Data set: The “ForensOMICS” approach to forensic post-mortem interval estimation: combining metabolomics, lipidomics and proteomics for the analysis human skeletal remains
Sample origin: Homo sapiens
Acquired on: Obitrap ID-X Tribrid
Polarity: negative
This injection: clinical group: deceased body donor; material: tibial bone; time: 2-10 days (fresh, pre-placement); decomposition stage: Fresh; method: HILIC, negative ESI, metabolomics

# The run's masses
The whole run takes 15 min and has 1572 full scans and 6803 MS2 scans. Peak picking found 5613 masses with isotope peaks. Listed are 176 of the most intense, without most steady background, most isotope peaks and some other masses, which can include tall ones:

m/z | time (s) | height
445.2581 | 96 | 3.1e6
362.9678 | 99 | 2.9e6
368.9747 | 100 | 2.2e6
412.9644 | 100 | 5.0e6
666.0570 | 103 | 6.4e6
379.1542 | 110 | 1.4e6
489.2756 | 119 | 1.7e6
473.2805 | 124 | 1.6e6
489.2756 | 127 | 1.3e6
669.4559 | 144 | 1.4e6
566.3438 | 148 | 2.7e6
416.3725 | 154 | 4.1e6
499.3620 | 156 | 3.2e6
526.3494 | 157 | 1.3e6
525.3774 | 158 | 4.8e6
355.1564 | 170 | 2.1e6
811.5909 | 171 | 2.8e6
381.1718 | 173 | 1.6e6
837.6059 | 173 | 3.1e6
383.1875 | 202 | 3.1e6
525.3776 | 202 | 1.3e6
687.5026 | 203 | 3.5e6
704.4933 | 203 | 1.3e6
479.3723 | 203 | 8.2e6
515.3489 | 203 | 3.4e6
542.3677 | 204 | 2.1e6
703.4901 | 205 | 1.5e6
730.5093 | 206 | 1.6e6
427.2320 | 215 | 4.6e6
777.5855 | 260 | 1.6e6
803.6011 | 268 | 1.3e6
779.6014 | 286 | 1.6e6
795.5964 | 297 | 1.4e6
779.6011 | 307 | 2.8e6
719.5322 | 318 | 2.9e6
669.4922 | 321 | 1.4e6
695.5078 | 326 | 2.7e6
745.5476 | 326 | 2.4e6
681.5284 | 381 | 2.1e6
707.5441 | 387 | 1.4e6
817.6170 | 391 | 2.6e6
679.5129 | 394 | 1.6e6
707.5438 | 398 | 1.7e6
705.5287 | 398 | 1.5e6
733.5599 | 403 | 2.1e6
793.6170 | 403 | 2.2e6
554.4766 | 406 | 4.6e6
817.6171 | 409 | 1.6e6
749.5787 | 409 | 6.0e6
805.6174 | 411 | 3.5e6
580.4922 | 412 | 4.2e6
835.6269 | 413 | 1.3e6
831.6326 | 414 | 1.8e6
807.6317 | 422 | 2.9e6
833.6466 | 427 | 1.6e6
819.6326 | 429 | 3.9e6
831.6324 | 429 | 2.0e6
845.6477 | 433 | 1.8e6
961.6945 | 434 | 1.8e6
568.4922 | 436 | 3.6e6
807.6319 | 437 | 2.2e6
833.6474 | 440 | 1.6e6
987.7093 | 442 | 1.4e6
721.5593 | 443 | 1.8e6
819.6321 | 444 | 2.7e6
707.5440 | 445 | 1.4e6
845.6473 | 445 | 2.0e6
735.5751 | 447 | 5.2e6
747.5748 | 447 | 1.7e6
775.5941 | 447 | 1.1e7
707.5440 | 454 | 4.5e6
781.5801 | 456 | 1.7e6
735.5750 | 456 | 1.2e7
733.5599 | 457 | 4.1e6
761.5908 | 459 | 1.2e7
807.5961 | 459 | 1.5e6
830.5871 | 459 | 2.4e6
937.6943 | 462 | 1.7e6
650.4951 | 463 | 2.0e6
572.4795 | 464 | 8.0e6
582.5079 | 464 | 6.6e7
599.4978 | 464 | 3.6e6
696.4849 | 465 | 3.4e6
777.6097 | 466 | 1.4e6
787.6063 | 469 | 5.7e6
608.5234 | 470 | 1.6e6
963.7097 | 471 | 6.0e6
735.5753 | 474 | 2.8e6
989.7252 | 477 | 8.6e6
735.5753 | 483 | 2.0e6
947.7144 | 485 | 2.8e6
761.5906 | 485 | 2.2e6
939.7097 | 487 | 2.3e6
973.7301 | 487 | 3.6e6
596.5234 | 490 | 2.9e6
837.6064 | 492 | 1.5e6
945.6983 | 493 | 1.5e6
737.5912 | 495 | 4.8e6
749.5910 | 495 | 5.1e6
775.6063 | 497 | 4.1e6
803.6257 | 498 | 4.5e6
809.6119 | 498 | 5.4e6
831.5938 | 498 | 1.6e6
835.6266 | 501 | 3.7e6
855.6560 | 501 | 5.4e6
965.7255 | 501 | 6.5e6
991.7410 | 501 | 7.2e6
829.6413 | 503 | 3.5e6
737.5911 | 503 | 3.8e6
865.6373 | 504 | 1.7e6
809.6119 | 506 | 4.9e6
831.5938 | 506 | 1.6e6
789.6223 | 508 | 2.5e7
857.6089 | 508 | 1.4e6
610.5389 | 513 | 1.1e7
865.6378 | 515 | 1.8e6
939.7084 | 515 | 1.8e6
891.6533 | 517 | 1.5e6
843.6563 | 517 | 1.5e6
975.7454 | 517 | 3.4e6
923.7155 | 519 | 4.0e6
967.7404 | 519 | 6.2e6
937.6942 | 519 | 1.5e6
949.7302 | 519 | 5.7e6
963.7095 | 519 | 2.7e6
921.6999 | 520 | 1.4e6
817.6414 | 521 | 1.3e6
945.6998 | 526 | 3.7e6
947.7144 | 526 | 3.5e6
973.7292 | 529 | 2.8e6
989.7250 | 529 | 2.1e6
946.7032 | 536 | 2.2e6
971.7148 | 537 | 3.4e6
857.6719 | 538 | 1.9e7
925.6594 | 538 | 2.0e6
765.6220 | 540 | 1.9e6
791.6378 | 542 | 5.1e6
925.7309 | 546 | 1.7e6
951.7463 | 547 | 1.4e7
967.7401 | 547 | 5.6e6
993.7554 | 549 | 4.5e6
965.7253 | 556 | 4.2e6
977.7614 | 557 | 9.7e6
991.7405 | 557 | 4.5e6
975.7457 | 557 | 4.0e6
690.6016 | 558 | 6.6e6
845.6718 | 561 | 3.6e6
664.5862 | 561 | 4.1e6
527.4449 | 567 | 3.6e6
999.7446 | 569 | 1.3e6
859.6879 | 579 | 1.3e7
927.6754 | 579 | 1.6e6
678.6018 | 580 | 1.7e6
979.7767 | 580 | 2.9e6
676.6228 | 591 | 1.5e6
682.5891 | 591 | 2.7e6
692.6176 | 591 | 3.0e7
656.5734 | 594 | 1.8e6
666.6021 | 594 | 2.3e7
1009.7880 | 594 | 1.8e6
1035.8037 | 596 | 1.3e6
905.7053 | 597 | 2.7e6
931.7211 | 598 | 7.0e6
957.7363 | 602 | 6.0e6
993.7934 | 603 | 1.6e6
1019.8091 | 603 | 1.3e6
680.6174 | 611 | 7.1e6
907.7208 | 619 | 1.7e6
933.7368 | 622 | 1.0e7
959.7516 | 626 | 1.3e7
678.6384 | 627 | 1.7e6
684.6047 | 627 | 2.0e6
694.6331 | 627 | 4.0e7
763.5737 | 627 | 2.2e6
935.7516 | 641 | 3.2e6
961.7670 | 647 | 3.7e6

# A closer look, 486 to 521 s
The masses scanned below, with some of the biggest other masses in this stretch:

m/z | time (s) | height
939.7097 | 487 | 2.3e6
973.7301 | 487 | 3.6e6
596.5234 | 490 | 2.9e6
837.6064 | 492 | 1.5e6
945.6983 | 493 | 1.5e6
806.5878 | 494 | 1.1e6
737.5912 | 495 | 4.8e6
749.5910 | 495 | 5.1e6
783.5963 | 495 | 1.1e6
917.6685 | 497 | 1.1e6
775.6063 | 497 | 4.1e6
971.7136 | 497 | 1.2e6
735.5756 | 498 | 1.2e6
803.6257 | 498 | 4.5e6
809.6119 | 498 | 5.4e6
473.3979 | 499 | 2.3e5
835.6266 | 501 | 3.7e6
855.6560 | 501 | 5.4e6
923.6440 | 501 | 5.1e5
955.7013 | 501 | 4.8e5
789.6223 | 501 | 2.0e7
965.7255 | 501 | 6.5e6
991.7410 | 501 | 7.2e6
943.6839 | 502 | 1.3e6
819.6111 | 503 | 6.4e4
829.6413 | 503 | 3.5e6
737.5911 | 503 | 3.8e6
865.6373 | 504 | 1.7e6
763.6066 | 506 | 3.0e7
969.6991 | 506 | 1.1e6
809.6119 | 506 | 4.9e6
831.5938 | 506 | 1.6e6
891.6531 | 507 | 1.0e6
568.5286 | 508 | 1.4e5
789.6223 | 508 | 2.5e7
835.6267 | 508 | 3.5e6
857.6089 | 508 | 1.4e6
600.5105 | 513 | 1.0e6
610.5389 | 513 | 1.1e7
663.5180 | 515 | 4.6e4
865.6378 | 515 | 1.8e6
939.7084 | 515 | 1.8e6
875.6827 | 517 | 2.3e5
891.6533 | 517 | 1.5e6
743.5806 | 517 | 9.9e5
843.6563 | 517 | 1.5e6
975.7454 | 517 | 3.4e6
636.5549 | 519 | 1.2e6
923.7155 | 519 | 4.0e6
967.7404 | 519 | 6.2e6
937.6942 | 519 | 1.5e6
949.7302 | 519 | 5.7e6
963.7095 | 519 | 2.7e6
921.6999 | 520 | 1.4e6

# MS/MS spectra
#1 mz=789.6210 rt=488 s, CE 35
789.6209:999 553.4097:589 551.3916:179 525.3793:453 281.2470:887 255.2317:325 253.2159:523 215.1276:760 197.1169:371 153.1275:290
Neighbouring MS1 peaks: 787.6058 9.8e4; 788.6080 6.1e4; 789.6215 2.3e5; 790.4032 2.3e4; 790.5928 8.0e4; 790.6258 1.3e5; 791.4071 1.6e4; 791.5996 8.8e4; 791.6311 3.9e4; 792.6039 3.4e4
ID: Best ion formula, uncertain: C48H85O8-.
Fragment ions: 153.1275 C10H17O- | 197.1169 C11H17O3- | 215.1276 C11H19O4- | 253.2159 C16H29O2- | 255.2317 C16H31O2- | 281.2470 C18H33O2- | 525.3793 C30H53O7- | 551.3916 C32H55O7- | 553.4097 C32H57O7- | 789.6209 C48H85O8- precursor

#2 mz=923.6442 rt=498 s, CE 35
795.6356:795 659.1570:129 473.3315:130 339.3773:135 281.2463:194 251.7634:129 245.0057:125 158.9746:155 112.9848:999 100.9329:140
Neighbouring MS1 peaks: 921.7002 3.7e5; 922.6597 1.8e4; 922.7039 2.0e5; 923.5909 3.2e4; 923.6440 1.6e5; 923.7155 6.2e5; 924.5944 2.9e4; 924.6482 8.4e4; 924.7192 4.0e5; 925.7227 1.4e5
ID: Best ion formula, uncertain: C49H93N2NaO10P-. Another ion of the same compound would help confirm this. Estimated probability 0.83. The spectrum may be mixed.
Fragment ions: 112.9848 C2H2NaO4-

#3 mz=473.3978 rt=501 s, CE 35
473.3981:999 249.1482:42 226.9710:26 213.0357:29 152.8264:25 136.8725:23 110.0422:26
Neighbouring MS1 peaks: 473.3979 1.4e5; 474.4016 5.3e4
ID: Best ion formula, uncertain: C31H53O3-. This scan alone may not settle the call.

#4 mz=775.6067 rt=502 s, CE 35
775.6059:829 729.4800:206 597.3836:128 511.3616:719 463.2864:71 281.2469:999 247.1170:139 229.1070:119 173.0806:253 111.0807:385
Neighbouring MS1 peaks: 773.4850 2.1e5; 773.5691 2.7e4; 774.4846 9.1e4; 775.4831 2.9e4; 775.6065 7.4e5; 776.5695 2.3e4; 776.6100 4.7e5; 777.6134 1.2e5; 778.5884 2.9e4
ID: Best ion formula, uncertain: C47H83O8-.
Fragment ions: 111.0807 C7H11O- | 173.0806 C8H13O4- | 229.1070 C11H17O5- | 247.1170 C11H19O6- | 281.2469 C18H33O2- | 511.3616 C29H51O7- | 775.6059 C47H83O8- precursor

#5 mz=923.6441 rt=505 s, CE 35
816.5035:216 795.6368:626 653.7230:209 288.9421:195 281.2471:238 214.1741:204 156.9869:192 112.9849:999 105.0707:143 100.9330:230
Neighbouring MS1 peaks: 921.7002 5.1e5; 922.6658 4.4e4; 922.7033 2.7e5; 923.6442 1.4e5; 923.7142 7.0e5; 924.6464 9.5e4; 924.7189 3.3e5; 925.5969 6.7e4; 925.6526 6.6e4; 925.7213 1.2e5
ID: Best ion formula, uncertain: C49H93N2NaO10P-. Another ion of the same compound would help confirm this. Estimated probability 0.82. The spectrum may be mixed.
Fragment ions: 105.0707 C8H9- | 112.9849 C2H2NaO4- | 156.9869 C2H2N2NaO5-

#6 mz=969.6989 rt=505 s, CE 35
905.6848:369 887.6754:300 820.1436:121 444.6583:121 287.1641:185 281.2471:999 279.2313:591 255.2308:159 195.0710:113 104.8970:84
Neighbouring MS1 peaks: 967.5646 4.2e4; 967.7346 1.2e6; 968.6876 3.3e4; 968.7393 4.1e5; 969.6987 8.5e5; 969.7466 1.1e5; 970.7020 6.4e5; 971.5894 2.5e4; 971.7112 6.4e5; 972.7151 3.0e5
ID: Best ion formula, uncertain: C56H98NaO11-. Another ion of the same compound would help confirm this. Estimated probability 0.70.
Fragment ions: 255.2308 C16H31O2- | 905.6848 C55H94NaO8- (CH2O2 + H2O lost)

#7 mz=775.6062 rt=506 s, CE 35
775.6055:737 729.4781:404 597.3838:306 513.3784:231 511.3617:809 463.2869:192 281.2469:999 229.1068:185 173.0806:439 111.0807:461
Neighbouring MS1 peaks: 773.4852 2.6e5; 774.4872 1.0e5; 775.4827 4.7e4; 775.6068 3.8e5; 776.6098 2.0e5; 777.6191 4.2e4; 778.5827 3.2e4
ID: Best ion formula, uncertain: C47H83O8-.
Fragment ions: 111.0807 C7H11O- | 173.0806 C8H13O4- | 229.1068 C11H17O5- | 281.2469 C18H33O2- | 511.3617 C29H51O7- | 513.3784 C29H53O7- | 775.6055 C47H83O8- precursor

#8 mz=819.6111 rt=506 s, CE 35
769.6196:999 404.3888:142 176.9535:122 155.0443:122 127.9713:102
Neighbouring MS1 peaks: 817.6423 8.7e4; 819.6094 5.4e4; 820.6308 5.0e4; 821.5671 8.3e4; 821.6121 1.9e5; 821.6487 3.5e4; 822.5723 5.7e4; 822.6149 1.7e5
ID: Best ion formula, uncertain: C45H88O10P-.

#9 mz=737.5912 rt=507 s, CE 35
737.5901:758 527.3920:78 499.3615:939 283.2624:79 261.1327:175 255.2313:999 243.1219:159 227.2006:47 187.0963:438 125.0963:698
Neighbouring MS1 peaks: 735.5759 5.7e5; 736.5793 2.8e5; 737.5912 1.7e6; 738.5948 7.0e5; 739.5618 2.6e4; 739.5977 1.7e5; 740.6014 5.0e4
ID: Best ion formula, uncertain: C44H81O8-.
Fragment ions: 125.0963 C8H13O- | 187.0963 C9H15O4- | 227.2006 C14H27O2- | 243.1219 C12H19O5- | 255.2313 C16H31O2- | 261.1327 C12H21O6- | 283.2624 C18H35O2- | 499.3615 C28H51O7- | 527.3920 C30H55O7- | 737.5901 C44H81O8- precursor

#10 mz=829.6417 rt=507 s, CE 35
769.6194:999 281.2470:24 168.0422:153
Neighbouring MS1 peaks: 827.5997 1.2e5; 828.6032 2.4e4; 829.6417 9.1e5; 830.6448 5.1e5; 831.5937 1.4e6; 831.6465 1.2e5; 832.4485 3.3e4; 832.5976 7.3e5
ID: Likely the lipid SM 40:2;O2 (C45H89N2O6P, [M+HCOO]-). Estimated probability 0.86.
Fragment ions: 168.0422 C4H11NO4P- | 769.6194 C44H86N2O6P- (C2H4O2 lost)

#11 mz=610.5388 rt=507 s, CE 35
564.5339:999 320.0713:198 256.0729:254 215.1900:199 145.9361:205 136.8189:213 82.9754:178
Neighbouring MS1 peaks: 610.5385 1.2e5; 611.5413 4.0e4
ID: Best ion formula, uncertain: C37H72NO5-. Estimated probability 0.70. Likely class: Sphingolipids.
Fragment ions: 564.5339 C36H70NO3- (CH2O2 lost)

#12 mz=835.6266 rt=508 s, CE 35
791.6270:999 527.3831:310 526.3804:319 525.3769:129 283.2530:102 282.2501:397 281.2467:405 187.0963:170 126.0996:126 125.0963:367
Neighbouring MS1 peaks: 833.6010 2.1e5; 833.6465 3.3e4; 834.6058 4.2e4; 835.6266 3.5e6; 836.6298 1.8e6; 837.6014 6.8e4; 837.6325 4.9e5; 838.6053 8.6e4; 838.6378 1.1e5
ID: Ion formula C49H87O10-; adduct and structure open. Estimated probability 0.96.
Fragment ions: 125.0963 C8H13O- | 187.0963 C9H15O4- | 281.2467 C18H33O2- | 525.3769 C30H53O7- | 527.3831 C26H55O10-

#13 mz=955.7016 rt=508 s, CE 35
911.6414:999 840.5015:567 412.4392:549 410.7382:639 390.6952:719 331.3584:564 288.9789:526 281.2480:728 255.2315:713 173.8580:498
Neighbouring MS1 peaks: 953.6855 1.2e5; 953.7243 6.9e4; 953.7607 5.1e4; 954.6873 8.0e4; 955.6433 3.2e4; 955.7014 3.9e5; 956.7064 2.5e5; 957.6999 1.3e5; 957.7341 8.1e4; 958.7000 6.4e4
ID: Best ion formula, uncertain: C61H95O8-.

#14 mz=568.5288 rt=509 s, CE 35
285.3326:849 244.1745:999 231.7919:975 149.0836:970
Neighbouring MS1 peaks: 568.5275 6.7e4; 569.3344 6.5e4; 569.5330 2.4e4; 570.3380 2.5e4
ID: Best ion formula, uncertain: C35H70NO4-. Another ion of the same compound would help confirm this. Much of the strong signal is not assigned to this ion.

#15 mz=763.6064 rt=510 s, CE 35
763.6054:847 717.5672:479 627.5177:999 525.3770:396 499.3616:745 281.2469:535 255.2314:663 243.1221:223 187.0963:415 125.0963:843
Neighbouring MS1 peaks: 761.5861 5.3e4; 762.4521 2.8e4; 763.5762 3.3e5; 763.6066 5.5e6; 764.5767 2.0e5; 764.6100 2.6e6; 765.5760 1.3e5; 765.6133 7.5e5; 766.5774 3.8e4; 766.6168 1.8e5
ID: Best ion formula, uncertain: C46H83O8-.
Fragment ions: 125.0963 C8H13O- | 187.0963 C9H15O4- | 243.1221 C12H19O5- | 255.2314 C16H31O2- | 281.2469 C18H33O2- | 499.3616 C28H51O7- | 525.3770 C30H53O7- | 627.5177 C37H71O7- | 717.5672 C44H77O7- (C2H6O lost) | 763.6054 C46H83O8- precursor

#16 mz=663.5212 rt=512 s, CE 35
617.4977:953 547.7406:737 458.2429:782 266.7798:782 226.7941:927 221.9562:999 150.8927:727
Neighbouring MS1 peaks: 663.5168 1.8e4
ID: Best ion formula, uncertain: C38H70F3O5-. Another ion of the same compound would help confirm this. Much of the strong signal is not assigned to this ion.

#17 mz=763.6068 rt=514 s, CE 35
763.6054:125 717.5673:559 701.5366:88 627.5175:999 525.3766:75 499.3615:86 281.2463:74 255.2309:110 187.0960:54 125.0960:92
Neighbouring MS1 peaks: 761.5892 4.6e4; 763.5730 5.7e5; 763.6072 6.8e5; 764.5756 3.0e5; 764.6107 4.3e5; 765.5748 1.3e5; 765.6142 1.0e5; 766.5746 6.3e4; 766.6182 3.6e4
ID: Best ion formula, uncertain: C46H83O8-.
Fragment ions: 125.0960 C8H13O- | 187.0960 C9H15O4- | 255.2309 C16H31O2- | 281.2463 C18H33O2- | 499.3615 C28H51O7- | 525.3766 C30H53O7- | 627.5175 C37H71O7- | 701.5366 C43H73O7- | 717.5673 C44H77O7- (C2H6O lost) | 763.6054 C46H83O8- precursor

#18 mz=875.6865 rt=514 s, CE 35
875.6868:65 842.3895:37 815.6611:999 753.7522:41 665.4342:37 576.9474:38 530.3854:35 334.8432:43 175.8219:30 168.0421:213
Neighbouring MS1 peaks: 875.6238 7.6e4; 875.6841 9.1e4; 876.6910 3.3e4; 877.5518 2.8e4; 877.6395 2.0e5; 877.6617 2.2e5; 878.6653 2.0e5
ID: Tentatively the lipid SM 42:1;O3 (C47H95N2O7P, [M+HCOO]-). Estimated probability 0.69.
Fragment ions: 168.0421 C4H11NO4P- | 815.6611 C46H92N2O7P- (C2H4O2 lost) | 875.6868 C48H96N2O9P- precursor

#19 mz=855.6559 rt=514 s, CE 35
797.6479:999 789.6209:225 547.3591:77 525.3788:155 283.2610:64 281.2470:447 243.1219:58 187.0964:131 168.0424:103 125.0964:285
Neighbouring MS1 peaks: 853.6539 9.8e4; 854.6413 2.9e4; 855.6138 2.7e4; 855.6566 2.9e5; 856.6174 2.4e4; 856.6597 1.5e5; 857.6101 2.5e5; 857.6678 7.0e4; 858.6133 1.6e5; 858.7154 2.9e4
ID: Ion C48H92N2O8P-, likely [M+CH3COO]- of C46H89N2O6P; structure open. Estimated probability 0.80.
Fragment ions: 125.0964 C8H13O- | 168.0424 C4H11NO4P- | 187.0964 C9H15O4- | 243.1219 C12H19O5- | 281.2470 C18H33O2- | 283.2610 C18H35O2- | 797.6479 C46H90N2O6P- (C2H2O2 lost)

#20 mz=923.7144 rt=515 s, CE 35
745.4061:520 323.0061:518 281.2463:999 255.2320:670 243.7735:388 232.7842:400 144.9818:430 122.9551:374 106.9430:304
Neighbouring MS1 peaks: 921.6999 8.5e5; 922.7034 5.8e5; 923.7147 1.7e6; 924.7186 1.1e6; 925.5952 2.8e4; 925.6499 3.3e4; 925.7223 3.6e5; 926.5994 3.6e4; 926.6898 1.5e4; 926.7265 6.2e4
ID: Best ion formula, uncertain: C61H95O6-. Much of the strong signal is not assigned to this ion.

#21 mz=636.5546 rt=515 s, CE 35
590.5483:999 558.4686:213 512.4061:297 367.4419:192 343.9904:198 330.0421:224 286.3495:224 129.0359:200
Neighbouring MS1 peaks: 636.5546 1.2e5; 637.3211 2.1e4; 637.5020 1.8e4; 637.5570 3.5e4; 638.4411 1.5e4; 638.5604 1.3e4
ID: Best ion formula, uncertain: C39H74NO5-.

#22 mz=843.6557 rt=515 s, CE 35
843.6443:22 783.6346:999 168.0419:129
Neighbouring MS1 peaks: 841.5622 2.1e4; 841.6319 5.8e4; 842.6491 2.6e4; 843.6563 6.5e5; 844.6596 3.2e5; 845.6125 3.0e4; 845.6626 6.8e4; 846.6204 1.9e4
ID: [M+HCOO]- of SM 41:2;O2, C46H91N2O6P. This scan alone may not settle the call. Estimated probability 0.92.
Fragment ions: 168.0419 C4H11NO4P- | 783.6346 C45H88N2O6P- (C2H4O2 lost)

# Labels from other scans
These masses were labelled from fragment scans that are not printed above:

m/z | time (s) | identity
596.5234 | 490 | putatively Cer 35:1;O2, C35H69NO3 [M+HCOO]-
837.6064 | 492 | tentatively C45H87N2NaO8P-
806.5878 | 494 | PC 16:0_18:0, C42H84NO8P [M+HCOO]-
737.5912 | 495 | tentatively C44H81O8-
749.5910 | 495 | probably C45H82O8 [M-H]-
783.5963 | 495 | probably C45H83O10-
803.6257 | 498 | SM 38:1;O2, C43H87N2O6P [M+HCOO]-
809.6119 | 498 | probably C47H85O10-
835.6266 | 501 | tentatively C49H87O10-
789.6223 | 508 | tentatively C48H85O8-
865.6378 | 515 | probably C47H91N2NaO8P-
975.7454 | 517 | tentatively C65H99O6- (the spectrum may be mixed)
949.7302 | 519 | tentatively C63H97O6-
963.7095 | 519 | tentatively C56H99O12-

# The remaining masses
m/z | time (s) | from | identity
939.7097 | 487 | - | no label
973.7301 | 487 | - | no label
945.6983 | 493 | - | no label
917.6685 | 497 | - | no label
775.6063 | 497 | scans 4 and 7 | tentatively C47H83O8-
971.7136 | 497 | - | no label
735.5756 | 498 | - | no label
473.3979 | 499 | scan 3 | tentatively C31H53O3-
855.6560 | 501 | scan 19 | probably C46H89N2O6P [M+CH3COO]-
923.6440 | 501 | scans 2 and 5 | tentatively C49H93N2NaO10P- (the spectrum may be mixed)
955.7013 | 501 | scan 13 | tentatively C61H95O8-
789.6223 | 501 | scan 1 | tentatively C48H85O8-
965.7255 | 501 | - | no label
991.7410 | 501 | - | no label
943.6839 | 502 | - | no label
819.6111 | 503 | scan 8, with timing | tentatively C45H88O10P-, though it may just be [M+Cl]- of the molecule that gives 829.6413 (likely SM 40:2;O2)
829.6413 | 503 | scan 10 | likely SM 40:2;O2, C45H89N2O6P [M+HCOO]-
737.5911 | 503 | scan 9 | tentatively C44H81O8-
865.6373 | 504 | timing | probably [M-H+CH3COONa]- of the molecule that gives 829.6413 (likely SM 40:2;O2)
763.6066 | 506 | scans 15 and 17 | tentatively C46H83O8-, which with 809.6119 and 831.5938 fits [M-H]- of C46H84O8
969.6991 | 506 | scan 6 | tentatively C56H98NaO11-
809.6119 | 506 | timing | probably [M+HCOO]- of the molecule that gives 763.6066 (tentatively C46H84O8)
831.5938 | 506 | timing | probably [M-H+HCOONa]- of the molecule that gives 763.6066 (tentatively C46H84O8)
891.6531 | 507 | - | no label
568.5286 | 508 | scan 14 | tentatively C35H70NO4- (the spectrum may be mixed)
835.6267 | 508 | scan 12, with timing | probably [M+HCOO]- of the molecule that gives 789.6223 (tentatively C48H86O8)
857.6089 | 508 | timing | probably [M-H+HCOONa]- of the molecule that gives 789.6223 (tentatively C48H86O8)
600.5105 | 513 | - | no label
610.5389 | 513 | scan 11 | tentatively C37H72NO5-
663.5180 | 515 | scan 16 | tentatively C38H70F3O5- (the spectrum may be mixed)
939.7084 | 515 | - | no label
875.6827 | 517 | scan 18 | tentatively SM 42:1;O3, C47H95N2O7P [M+HCOO]-
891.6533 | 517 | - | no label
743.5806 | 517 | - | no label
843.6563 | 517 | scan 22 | likely SM 41:2;O2, C46H91N2O6P [M+HCOO]-
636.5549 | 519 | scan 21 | tentatively C39H74NO5-
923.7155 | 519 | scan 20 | tentatively C61H95O6- (the spectrum may be mixed)
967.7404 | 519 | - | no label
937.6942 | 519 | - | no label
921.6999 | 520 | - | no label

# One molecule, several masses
- At 503 s, 2 masses probably come from one molecule, likely SM 40:2;O2 (C45H89N2O6P): 829.6413 [M+HCOO]- and 865.6373 [M-H+CH3COONa]-.
- At 506 s, 3 masses probably come from one molecule, C46H84O8: 763.6066 [M-H]-, 809.6119 [M+HCOO]- and 831.5938 [M-H+HCOONa]-.
- At 508 s, 3 masses probably come from one molecule, C48H86O8: 789.6223 [M-H]-, 835.6267 [M+HCOO]- and 857.6089 [M-H+HCOONa]-.